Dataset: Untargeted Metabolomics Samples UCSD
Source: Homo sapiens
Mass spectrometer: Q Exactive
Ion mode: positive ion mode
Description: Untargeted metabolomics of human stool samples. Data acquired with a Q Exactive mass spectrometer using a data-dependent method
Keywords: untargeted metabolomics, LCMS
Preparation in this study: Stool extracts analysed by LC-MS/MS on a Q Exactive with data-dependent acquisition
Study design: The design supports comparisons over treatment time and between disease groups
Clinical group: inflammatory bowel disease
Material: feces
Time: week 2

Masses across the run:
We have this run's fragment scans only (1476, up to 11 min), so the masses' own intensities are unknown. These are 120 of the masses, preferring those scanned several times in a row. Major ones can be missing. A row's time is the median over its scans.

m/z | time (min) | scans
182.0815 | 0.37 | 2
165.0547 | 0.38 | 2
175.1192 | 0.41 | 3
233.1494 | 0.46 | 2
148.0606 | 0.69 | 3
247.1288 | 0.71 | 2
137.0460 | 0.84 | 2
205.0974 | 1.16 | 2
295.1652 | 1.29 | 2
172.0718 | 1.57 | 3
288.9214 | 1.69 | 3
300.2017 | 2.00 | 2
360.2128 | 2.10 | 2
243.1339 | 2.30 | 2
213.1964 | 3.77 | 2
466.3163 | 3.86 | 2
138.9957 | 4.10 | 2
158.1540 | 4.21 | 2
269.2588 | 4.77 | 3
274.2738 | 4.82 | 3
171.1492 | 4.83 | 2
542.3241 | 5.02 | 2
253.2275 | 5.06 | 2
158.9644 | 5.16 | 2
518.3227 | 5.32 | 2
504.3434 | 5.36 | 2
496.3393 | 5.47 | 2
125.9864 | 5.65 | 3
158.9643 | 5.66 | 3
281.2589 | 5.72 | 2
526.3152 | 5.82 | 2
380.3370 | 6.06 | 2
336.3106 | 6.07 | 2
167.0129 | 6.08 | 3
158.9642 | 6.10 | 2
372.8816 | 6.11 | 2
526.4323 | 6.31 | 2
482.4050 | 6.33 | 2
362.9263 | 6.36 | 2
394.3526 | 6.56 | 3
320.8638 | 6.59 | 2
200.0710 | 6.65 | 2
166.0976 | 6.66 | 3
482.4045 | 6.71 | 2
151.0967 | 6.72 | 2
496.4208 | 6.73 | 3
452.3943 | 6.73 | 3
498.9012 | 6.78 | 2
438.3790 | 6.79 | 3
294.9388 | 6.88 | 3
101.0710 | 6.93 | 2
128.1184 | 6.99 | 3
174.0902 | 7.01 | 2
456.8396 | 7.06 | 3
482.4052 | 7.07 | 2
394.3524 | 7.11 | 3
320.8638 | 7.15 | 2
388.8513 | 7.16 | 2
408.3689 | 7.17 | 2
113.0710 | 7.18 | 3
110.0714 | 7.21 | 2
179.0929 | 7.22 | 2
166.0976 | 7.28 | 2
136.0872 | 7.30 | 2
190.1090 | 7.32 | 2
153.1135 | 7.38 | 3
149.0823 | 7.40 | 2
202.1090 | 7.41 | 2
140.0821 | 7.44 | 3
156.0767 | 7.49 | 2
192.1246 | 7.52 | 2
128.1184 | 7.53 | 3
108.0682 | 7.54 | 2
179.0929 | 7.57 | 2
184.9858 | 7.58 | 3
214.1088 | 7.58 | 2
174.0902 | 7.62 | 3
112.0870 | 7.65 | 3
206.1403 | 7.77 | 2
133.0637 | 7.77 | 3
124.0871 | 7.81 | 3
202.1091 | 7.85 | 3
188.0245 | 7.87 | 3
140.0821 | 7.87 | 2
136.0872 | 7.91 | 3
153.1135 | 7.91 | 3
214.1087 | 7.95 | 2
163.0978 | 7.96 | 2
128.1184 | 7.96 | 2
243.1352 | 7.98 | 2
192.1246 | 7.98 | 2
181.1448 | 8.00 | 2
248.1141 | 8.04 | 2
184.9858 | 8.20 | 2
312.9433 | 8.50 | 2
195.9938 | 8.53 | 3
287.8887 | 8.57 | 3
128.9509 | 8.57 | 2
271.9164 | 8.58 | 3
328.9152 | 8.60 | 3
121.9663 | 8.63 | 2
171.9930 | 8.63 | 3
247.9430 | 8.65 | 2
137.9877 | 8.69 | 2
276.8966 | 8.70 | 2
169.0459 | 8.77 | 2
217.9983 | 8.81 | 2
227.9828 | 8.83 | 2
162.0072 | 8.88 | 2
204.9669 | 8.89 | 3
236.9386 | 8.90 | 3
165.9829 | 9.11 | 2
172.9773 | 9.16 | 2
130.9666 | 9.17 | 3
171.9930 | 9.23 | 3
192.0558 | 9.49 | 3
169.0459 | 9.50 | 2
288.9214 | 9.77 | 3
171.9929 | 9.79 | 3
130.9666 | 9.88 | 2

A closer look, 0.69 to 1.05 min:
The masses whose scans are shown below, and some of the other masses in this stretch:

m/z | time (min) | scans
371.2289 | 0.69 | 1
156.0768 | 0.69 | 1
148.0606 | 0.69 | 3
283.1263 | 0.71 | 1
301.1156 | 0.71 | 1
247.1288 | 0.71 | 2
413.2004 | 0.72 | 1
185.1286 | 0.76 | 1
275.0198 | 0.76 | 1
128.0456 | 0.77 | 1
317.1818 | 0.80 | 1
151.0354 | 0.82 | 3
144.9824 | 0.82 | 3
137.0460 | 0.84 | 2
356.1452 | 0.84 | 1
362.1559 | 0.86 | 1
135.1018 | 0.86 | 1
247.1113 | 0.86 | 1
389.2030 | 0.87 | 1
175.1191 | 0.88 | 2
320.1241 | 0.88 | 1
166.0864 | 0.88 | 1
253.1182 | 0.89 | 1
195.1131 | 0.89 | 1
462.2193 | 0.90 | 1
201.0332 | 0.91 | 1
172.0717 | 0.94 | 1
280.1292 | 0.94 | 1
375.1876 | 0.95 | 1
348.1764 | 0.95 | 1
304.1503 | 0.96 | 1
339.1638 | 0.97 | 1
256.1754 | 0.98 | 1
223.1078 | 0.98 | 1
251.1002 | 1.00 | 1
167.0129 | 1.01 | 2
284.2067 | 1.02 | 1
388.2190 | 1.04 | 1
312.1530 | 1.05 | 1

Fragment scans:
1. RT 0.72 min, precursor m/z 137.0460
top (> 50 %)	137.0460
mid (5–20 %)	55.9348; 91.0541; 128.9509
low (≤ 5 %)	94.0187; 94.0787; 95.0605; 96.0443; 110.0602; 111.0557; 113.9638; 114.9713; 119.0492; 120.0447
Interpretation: Ion formula probably C5H5N4O+. This scan alone may not settle the call.

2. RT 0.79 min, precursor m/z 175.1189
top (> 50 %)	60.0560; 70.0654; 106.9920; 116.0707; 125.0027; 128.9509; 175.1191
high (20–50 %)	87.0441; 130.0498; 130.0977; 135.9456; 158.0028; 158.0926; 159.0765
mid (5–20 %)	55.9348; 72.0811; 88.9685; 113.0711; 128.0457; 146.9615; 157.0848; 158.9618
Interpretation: [M+H]+ of C6H14N4O2, probably Arginine, NC(N)=NCCCC(N)C(=O)O.

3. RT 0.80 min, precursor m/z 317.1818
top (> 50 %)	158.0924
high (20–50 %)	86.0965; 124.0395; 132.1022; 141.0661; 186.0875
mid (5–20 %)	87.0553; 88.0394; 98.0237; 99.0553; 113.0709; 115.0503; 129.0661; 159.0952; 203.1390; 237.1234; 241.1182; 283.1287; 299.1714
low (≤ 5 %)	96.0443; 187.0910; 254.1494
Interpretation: Likely formula C13H24N4O5 ([M+H]+, ion C13H25N4O5+).
Assigned peaks:
- 299.1714 C13H23N4O4+ (loss of H2O)
- 254.1494 C12H20N3O3+ (loss of CH5NO2)
- 241.1182 C11H17N2O4+ (loss of C2H8N2O)
- 237.1234 C12H17N2O3+
- 203.1390 C9H19N2O3+
- 186.0875 C7H12N3O3+
- 158.0924 C6H12N3O2+
- 141.0661 C6H9N2O2+
- 132.1022 C6H14NO2+
- 129.0661 C5H9N2O2+
- 124.0395 C6H6NO2+
- 115.0503 C4H7N2O2+
- 113.0709 C5H9N2O+
- 99.0553 C4H7N2O+
- 98.0237 C4H4NO2+
- 96.0443 C5H6NO+
- 88.0394 C3H6NO2+
- 87.0553 C3H7N2O+
- 86.0965 C5H12N+
Structure candidates for C13H24N4O5 [M+H]+, most likely first:
- Asn-Ala-Leu, CC(C)CC(NC(=O)C(C)NC(=O)C(N)CC(N)=O)C(=O)O (0.19)
- Asn-Ala-Ile, CCC(C)C(NC(=O)C(C)NC(=O)C(N)CC(N)=O)C(=O)O (0.11)
- something else (0.70)

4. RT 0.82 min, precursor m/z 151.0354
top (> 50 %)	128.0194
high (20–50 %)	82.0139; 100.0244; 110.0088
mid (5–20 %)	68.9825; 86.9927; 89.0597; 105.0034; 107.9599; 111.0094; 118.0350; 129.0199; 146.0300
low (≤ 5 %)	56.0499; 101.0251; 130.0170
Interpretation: Reads as magnesium adduct ion (MgC5H7N2O2+).

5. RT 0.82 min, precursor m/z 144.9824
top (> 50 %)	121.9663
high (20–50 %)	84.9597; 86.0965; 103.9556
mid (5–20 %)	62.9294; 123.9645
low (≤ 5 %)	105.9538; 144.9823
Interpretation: Reads as inorganic or metal-containing ion.

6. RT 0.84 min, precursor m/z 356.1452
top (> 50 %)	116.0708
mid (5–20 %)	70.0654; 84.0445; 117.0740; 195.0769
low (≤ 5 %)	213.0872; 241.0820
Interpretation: Likely formula C15H21N3O7 ([M+H]+, ion C15H22N3O7+).
Assigned peaks:
- 195.0769 C9H11N2O3+
- 116.0708 C5H10NO2+
- 84.0445 C4H6NO+
- 70.0654 C4H8N+
Structure candidates, most likely first:
- Glu-Glu-Pro, NC(CCC(=O)O)C(=O)NC(CCC(=O)O)C(=O)N1CCCC1C(=O)O as [M+H-H2O]+ (0.18)
- O=C(O)CCC(NC(=O)C1CCC(=O)N1)C(=O)N1CCCC1C(=O)O as [M+H]+ (in silico) (0.13)
- something else (0.69)

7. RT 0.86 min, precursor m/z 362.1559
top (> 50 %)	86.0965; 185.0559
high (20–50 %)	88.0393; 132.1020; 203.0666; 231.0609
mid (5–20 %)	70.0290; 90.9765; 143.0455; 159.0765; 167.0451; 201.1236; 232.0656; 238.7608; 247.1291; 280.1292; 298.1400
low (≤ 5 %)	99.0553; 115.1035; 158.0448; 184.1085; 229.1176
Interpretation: Likely formula C14H23N3O8 ([M+H]+, ion C14H24N3O8+).
Assigned peaks:
- 298.1400 C13H20N3O5+ (loss of CH2O2 + H2O)
- 280.1292 C13H18N3O4+
- 247.1291 C10H19N2O5+
- 231.0609 C8H11N2O6+
- 229.1176 C10H17N2O4+
- 203.0666 C7H11N2O5+
- 201.1236 C9H17N2O3+
- 185.0559 C7H9N2O4+
- 184.1085 C8H14N3O2+
- 167.0451 C7H7N2O3+
- 159.0765 C6H11N2O3+
- 158.0448 C6H8NO4+
- 143.0455 C5H7N2O3+
- 132.1020 C6H14NO2+
- 99.0553 C4H7N2O+
- 88.0393 C3H6NO2+
- 86.0965 C5H12N+
- 70.0290 C3H4NO+
Structure candidates for C14H23N3O8 [M+H]+, most likely first:
- Asp-Asp-Leu, CC(C)CC(NC(=O)C(CC(=O)O)NC(=O)C(N)CC(=O)O)C(=O)O (0.12)
- Asp-Asp-Ile, CCC(C)C(NC(=O)C(CC(=O)O)NC(=O)C(N)CC(=O)O)C(=O)O (0.12)
- something else (0.76)

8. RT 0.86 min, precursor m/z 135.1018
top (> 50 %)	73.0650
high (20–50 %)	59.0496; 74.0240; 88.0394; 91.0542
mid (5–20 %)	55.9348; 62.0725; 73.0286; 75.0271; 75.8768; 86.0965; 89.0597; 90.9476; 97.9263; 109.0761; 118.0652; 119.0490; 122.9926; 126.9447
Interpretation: Losses from the precursor: C2H6O to 89.0597. By mass alone: 89.0597 C4H9O2+, 86.0965 C5H12N+, 73.0650 C4H9O+, 59.0496 C3H7O+.

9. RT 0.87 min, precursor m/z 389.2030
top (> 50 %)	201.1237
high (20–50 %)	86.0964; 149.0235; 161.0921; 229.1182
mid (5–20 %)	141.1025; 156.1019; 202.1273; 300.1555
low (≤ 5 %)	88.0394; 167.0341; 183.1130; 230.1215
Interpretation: Likely formula C16H28N4O7 ([M+H]+, ion C16H29N4O7+).
Assigned peaks:
- 300.1555 C13H22N3O5+ (loss of C3H7NO2)
- 229.1182 C10H17N2O4+
- 201.1237 C9H17N2O3+
- 161.0921 C6H13N2O3+
- 156.1019 C8H14NO2+
- 149.0235 C8H5O3+
- 141.1025 C7H13N2O+
- 86.0964 C5H12N+
Structure candidates for C16H28N4O7 [M+H]+, most likely first:
- CCC(C)C(NC(=O)C(N)CC(=O)O)C(=O)NC(C)C(=O)NC(C)C(=O)O (in silico) (0.08)
- CC(C)CC(NC(=O)C(N)CC(=O)O)C(=O)NC(C)C(=O)NC(C)C(=O)O (in silico) (0.07)
- something else (0.85)

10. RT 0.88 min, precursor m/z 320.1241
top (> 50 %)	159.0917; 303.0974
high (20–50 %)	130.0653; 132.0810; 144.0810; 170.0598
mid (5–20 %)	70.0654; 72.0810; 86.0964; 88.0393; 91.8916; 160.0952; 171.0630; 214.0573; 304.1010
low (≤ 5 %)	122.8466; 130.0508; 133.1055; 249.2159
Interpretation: Likely Tryptophyl-Aspartate, NC(Cc1c[nH]c2ccccc12)C(=O)NC(CC(=O)O)C(=O)O or a close isomer (C15H17N3O5, [M+H]+).
Assigned peaks:
- 303.0974 C15H15N2O5+ (loss of NH3)
- 170.0598 C11H8NO+
- 159.0917 C10H11N2+
- 144.0810 C10H10N+
- 132.0810 C9H10N+
- 130.0653 C9H8N+
- 130.0508 C5H8NO3+
- 88.0393 C3H6NO2+
- 86.0964 C5H12N+
- 72.0810 C4H10N+
- 70.0654 C4H8N+

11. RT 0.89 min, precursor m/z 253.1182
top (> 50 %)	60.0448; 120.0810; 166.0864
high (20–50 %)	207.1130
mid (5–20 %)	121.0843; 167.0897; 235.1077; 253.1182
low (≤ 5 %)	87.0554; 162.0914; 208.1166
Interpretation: Putatively Ser-phe (C12H16N2O4, [M+H]+): c1cccc(CC(NC(=O)C(N)CO)C(=O)O)c1.
Assigned peaks:
- 253.1182 C12H17N2O4+ precursor
- 235.1077 C12H15N2O3+ (loss of H2O)
- 207.1130 C11H15N2O2+ (loss of CH2O2)
- 166.0864 C9H12NO2+ (loss of C3H5NO2)
- 162.0914 C10H12NO+ (loss of C2H5NO3)
- 120.0810 C8H10N+ phenylalanine immonium
- 87.0554 C3H7N2O+
- 60.0448 C2H6NO+

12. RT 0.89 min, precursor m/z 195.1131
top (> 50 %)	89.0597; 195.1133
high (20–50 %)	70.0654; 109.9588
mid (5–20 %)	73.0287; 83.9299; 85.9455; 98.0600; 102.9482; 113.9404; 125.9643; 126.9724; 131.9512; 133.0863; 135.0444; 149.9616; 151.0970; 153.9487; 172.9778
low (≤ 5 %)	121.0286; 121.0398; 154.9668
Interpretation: Likely formula C10H14N2O2 ([M+H]+, ion C10H15N2O2+).
Assigned peaks:
- 195.1133 C10H15N2O2+ precursor
- 135.0444 C8H7O2+ (loss of C2H8N2)
- 121.0398 C6H5N2O+ (loss of C4H10O)
- 121.0286 C7H5O2+ (loss of C3H10N2)
- 98.0600 C5H8NO+ (loss of C5H7NO)
- 73.0287 C3H5O2+
- 70.0654 C4H8N+
Structure candidates for C10H14N2O2 [M+H]+, most likely first:
- O=C1C2CCCN2C(=O)C2CCCN12 (0.50)
- C=CCC1NC(=O)C2CCCN2C1=O (0.04)
- O=C1NC2(CCC2)C(=O)N2CCCC12 (0.03)
- something else (0.43)

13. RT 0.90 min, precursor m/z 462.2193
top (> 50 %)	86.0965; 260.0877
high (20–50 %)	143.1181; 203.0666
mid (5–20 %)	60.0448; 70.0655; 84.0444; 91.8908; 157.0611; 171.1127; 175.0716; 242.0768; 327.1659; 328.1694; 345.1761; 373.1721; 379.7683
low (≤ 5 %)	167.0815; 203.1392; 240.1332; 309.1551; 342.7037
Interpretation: Likely formula C18H31N5O9 ([M+H]+, ion C18H32N5O9+). Likely class: Polypeptides.
Assigned peaks:
- 373.1721 C15H25N4O7+ (loss of C3H7NO2)
- 345.1761 C14H25N4O6+
- 260.0877 C9H14N3O6+
- 242.0768 C9H12N3O5+
- 203.1392 C9H19N2O3+
- 203.0666 C7H11N2O5+
- 175.0716 C6H11N2O4+
- 171.1127 C8H15N2O2+
- 167.0815 C8H11N2O2+
- 157.0611 C6H9N2O3+
- 143.1181 C7H15N2O+
- 86.0965 C5H12N+
- 84.0444 C4H6NO+
- 70.0655 C4H8N+
- 60.0448 C2H6NO+

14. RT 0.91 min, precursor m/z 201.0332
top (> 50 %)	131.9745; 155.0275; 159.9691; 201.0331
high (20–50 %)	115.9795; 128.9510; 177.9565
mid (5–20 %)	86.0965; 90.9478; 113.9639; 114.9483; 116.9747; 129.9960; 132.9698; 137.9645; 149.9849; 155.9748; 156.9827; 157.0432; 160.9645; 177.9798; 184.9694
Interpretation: Reads as inorganic or metal-containing ion.

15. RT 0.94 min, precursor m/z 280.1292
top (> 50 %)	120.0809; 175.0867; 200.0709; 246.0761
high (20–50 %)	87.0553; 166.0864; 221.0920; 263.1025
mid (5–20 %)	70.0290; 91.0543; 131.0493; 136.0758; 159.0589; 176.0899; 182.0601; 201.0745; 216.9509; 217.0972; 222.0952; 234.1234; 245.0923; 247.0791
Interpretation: [M+H]+, C13H17N3O4, NC(=O)CC(N)C(=O)NC(Cc1ccccc1)C(=O)O, asparaginyl-phenylalanine [level 2].
Assigned peaks:
- 263.1025 C13H15N2O4+ (loss of NH3)
- 245.0923 C13H13N2O3+ (loss of H2O + NH3)
- 234.1234 C12H16N3O2+ (loss of CH2O2)
- 221.0920 C11H13N2O3+ (loss of C2H5NO)
- 217.0972 C12H13N2O2+ (loss of CH5NO2)
- 200.0709 C12H10NO2+
- 182.0601 C12H8NO+
- 175.0867 C10H11N2O+
- 166.0864 C9H12NO2+
- 131.0493 C9H7O+
- 120.0809 C8H10N+ phenylalanine immonium
- 91.0543 C7H7+ benzyl/tropylium
- 87.0553 C3H7N2O+
- 70.0290 C3H4NO+

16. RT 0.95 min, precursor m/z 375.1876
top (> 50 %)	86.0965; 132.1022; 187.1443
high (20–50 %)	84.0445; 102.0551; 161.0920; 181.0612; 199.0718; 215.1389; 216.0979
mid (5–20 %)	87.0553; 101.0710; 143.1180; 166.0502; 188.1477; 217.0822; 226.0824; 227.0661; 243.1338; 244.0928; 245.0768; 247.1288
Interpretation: Likely formula C15H26N4O7 ([M+H]+, ion C15H27N4O7+).
Assigned peaks:
- 247.1288 C10H19N2O5+
- 245.0768 C9H13N2O6+
- 244.0928 C9H14N3O5+
- 243.1338 C11H19N2O4+
- 227.0661 C9H11N2O5+
- 226.0824 C9H12N3O4+
- 217.0822 C8H13N2O5+
- 216.0979 C8H14N3O4+
- 215.1389 C10H19N2O3+
- 199.0718 C8H11N2O4+
- 187.1443 C9H19N2O2+
- 181.0612 C8H9N2O3+
- 166.0502 C8H8NO3+
- 161.0920 C6H13N2O3+
- 143.1180 C7H15N2O+
- 132.1022 C6H14NO2+
- 102.0551 C4H8NO2+
- 101.0710 C4H9N2O+
- 87.0553 C3H7N2O+
- 86.0965 C5H12N+
- 84.0445 C4H6NO+

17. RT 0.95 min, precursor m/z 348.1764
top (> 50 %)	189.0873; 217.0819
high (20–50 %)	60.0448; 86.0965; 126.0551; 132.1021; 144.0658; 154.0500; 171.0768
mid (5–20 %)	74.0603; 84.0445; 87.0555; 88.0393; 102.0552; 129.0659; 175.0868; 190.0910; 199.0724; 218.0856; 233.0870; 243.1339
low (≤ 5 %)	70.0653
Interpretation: Likely formula C14H25N3O7 ([M+H]+, ion C14H26N3O7+).
Assigned peaks:
- 243.1339 C11H19N2O4+
- 217.0819 C8H13N2O5+
- 199.0724 C8H11N2O4+
- 189.0873 C7H13N2O4+
- 175.0868 C10H11N2O+
- 171.0768 C7H11N2O3+
- 154.0500 C7H8NO3+
- 144.0658 C6H10NO3+
- 132.1021 C6H14NO2+
- 129.0659 C5H9N2O2+
- 126.0551 C6H8NO2+
- 102.0552 C4H8NO2+
- 88.0393 C3H6NO2+
- 87.0555 C3H7N2O+
- 86.0965 C5H12N+
- 84.0445 C4H6NO+
- 74.0603 C3H8NO+
- 70.0653 C4H8N+
- 60.0448 C2H6NO+
Structure candidates for C14H25N3O7 [M+H]+, most likely first:
- Asp-Thr-Leu, CC(C)CC(NC(=O)C(NC(=O)C(N)CC(=O)O)C(C)O)C(=O)O (0.10)
- Asp-Thr-Ile, CCC(C)C(NC(=O)C(NC(=O)C(N)CC(=O)O)C(C)O)C(=O)O (0.08)
- something else (0.82)

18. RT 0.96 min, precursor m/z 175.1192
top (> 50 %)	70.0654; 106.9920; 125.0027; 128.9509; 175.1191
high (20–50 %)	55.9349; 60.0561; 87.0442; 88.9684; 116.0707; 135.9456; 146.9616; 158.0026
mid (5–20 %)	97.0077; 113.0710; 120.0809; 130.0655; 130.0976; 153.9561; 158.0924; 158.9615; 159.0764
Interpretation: Likely formula C6H14N4O2 ([M+H]+, ion C6H15N4O2+). Some main peaks are unassigned, so the spectrum may be mixed.

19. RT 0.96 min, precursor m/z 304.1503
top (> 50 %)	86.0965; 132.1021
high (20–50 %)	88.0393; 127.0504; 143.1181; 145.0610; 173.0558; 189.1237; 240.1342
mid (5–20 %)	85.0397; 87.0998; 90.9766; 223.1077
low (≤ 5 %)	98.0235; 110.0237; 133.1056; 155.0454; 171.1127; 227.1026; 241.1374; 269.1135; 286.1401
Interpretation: Likely formula C12H21N3O6 ([M+H]+, ion C12H22N3O6+).
Assigned peaks:
- 240.1342 C11H18N3O3+ (loss of CH2O2 + H2O)
- 223.1077 C11H15N2O3+
- 189.1237 C8H17N2O3+
- 173.0558 C6H9N2O4+
- 145.0610 C5H9N2O3+
- 143.1181 C7H15N2O+
- 132.1021 C6H14NO2+
- 127.0504 C5H7N2O2+
- 110.0237 C5H4NO2+
- 88.0393 C3H6NO2+
- 86.0965 C5H12N+
- 85.0397 C3H5N2O+
Structure candidates for C12H21N3O6 [M+H]+, most likely first:
- Asp-Gly-Leu, CC(C)CC(NC(=O)CNC(=O)C(N)CC(=O)O)C(=O)O (0.16)
- Asp-Gly-Ile, CCC(C)C(NC(=O)CNC(=O)C(N)CC(=O)O)C(=O)O (0.09)
- something else (0.75)

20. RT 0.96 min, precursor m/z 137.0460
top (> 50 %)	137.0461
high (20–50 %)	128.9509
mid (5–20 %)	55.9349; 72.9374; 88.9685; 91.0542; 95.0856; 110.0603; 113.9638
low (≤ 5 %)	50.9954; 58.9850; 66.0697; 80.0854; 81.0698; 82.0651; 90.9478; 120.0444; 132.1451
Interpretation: Ion formula probably C5H5N4O+. This spectrum alone may not be enough to confirm it.

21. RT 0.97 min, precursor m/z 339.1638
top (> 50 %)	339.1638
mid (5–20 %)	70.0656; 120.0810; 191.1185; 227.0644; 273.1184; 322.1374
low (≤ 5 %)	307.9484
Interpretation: Likely formula C13H24N4O5 ([M+Na]+, ion C13H24N4NaO5+). This scan alone may not settle the call.
Assigned peaks:
- 339.1638 C13H24N4NaO5+ precursor
- 322.1374 C13H21N3NaO5+ (loss of NH3)
- 227.0644 C7H12N2NaO5+
- 191.1185 C11H15N2O+
- 120.0810 C8H10N+
- 70.0656 C4H8N+

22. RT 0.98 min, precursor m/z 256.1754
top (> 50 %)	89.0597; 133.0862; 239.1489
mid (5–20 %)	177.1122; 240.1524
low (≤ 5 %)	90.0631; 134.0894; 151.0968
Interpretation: Formula C10H22O6, ion [M+NH4]+. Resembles pentaethylene glycol (OCCOCCOCCOCCOCCO) but not peak for peak; possibly an isomer.
Assigned peaks:
- 177.1122 C8H17O4+
- 133.0862 C6H13O3+
- 89.0597 C4H9O2+

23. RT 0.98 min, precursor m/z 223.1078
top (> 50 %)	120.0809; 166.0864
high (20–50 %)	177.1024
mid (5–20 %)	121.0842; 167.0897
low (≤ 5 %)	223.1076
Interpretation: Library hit: Glycyl-L-phenylalanine; C11H14N2O3; [M+H]+; c1cccc(CC(NC(=O)CN)C(=O)O)c1.
Assigned peaks:
- 223.1076 C11H15N2O3+ precursor
- 177.1024 C10H13N2O+ (loss of CH2O2)
- 166.0864 C9H12NO2+ (loss of C2H3NO)
- 120.0809 C8H10N+ phenylalanine immonium

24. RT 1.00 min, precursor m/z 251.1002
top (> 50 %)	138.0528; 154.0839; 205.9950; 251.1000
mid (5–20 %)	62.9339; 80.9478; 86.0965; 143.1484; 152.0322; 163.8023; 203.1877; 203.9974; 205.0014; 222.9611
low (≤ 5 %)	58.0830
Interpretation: Ion formula probably C10H16N2NaO4+.

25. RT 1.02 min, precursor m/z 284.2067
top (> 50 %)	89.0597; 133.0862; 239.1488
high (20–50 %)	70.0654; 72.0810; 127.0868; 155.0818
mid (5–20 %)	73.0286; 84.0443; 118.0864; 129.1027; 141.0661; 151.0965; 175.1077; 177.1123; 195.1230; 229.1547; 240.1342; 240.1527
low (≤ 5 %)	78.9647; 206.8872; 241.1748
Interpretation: Composition C12H30NO6+; not identified further. Likely class: Organooxygen compounds.
Assigned peaks:
- 239.1488 C10H23O6+ (loss of C2H7N)
- 195.1230 C8H19O5+ (loss of C4H11NO)
- 151.0965 C6H15O4+
- 133.0862 C6H13O3+
- 89.0597 C4H9O2+
- 73.0286 C3H5O2+

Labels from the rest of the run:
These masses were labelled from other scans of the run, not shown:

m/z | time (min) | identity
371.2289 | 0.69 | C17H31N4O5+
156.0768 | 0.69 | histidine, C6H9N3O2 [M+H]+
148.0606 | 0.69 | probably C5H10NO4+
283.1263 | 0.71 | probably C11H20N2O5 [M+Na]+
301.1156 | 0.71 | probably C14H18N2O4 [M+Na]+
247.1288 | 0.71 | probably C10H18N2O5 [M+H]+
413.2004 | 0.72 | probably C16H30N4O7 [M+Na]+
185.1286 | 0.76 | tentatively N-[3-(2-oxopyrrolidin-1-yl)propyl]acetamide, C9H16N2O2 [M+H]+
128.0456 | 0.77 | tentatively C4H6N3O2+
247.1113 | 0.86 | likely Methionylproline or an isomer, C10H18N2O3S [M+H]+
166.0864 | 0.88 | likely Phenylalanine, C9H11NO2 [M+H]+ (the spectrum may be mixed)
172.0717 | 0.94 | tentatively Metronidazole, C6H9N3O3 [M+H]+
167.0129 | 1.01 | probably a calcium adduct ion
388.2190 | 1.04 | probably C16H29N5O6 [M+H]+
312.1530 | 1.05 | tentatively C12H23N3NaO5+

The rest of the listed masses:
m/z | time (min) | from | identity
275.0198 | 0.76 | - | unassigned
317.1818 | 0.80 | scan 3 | probably C13H24N4O5 [M+H]+
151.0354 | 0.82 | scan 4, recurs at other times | probably a magnesium adduct ion (perhaps background, or a peak's tail)
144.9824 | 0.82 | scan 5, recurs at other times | probably an inorganic or metal-containing ion (perhaps background, or a peak's tail)
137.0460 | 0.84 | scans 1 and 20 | tentatively C5H5N4O+
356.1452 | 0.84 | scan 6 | probably C15H21N3O7 [M+H]+
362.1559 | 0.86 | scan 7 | probably C14H23N3O8 [M+H]+
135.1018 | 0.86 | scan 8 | unassigned
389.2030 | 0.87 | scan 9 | probably C16H28N4O7 [M+H]+
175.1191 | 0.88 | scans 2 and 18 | likely Arginine, C6H14N4O2 [M+H]+
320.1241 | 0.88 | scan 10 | likely Tryptophyl-Aspartate or an isomer, C15H17N3O5 [M+H]+
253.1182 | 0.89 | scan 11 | putatively Ser-phe, C12H16N2O4 [M+H]+
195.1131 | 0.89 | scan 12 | probably C10H14N2O2 [M+H]+
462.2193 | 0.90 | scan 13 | probably C18H31N5O9 [M+H]+
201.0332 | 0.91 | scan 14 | probably an inorganic or metal-containing ion
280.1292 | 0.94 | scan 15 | putatively asparaginyl-phenylalanine, C13H17N3O4 [M+H]+
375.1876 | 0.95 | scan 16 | probably C15H26N4O7 [M+H]+
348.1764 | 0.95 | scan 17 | probably C14H25N3O7 [M+H]+
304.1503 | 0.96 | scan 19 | probably C12H21N3O6 [M+H]+
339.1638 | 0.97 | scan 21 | probably C13H24N4O5 [M+Na]+
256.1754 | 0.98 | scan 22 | tentatively pentaethylene glycol or an isomer, C10H22O6 [M+NH4]+, usually a lab contaminant
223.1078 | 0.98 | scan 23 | putatively Glycyl-L-phenylalanine, C11H14N2O3 [M+H]+
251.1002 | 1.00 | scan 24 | tentatively C10H16N2NaO4+
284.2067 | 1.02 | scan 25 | C12H30NO6+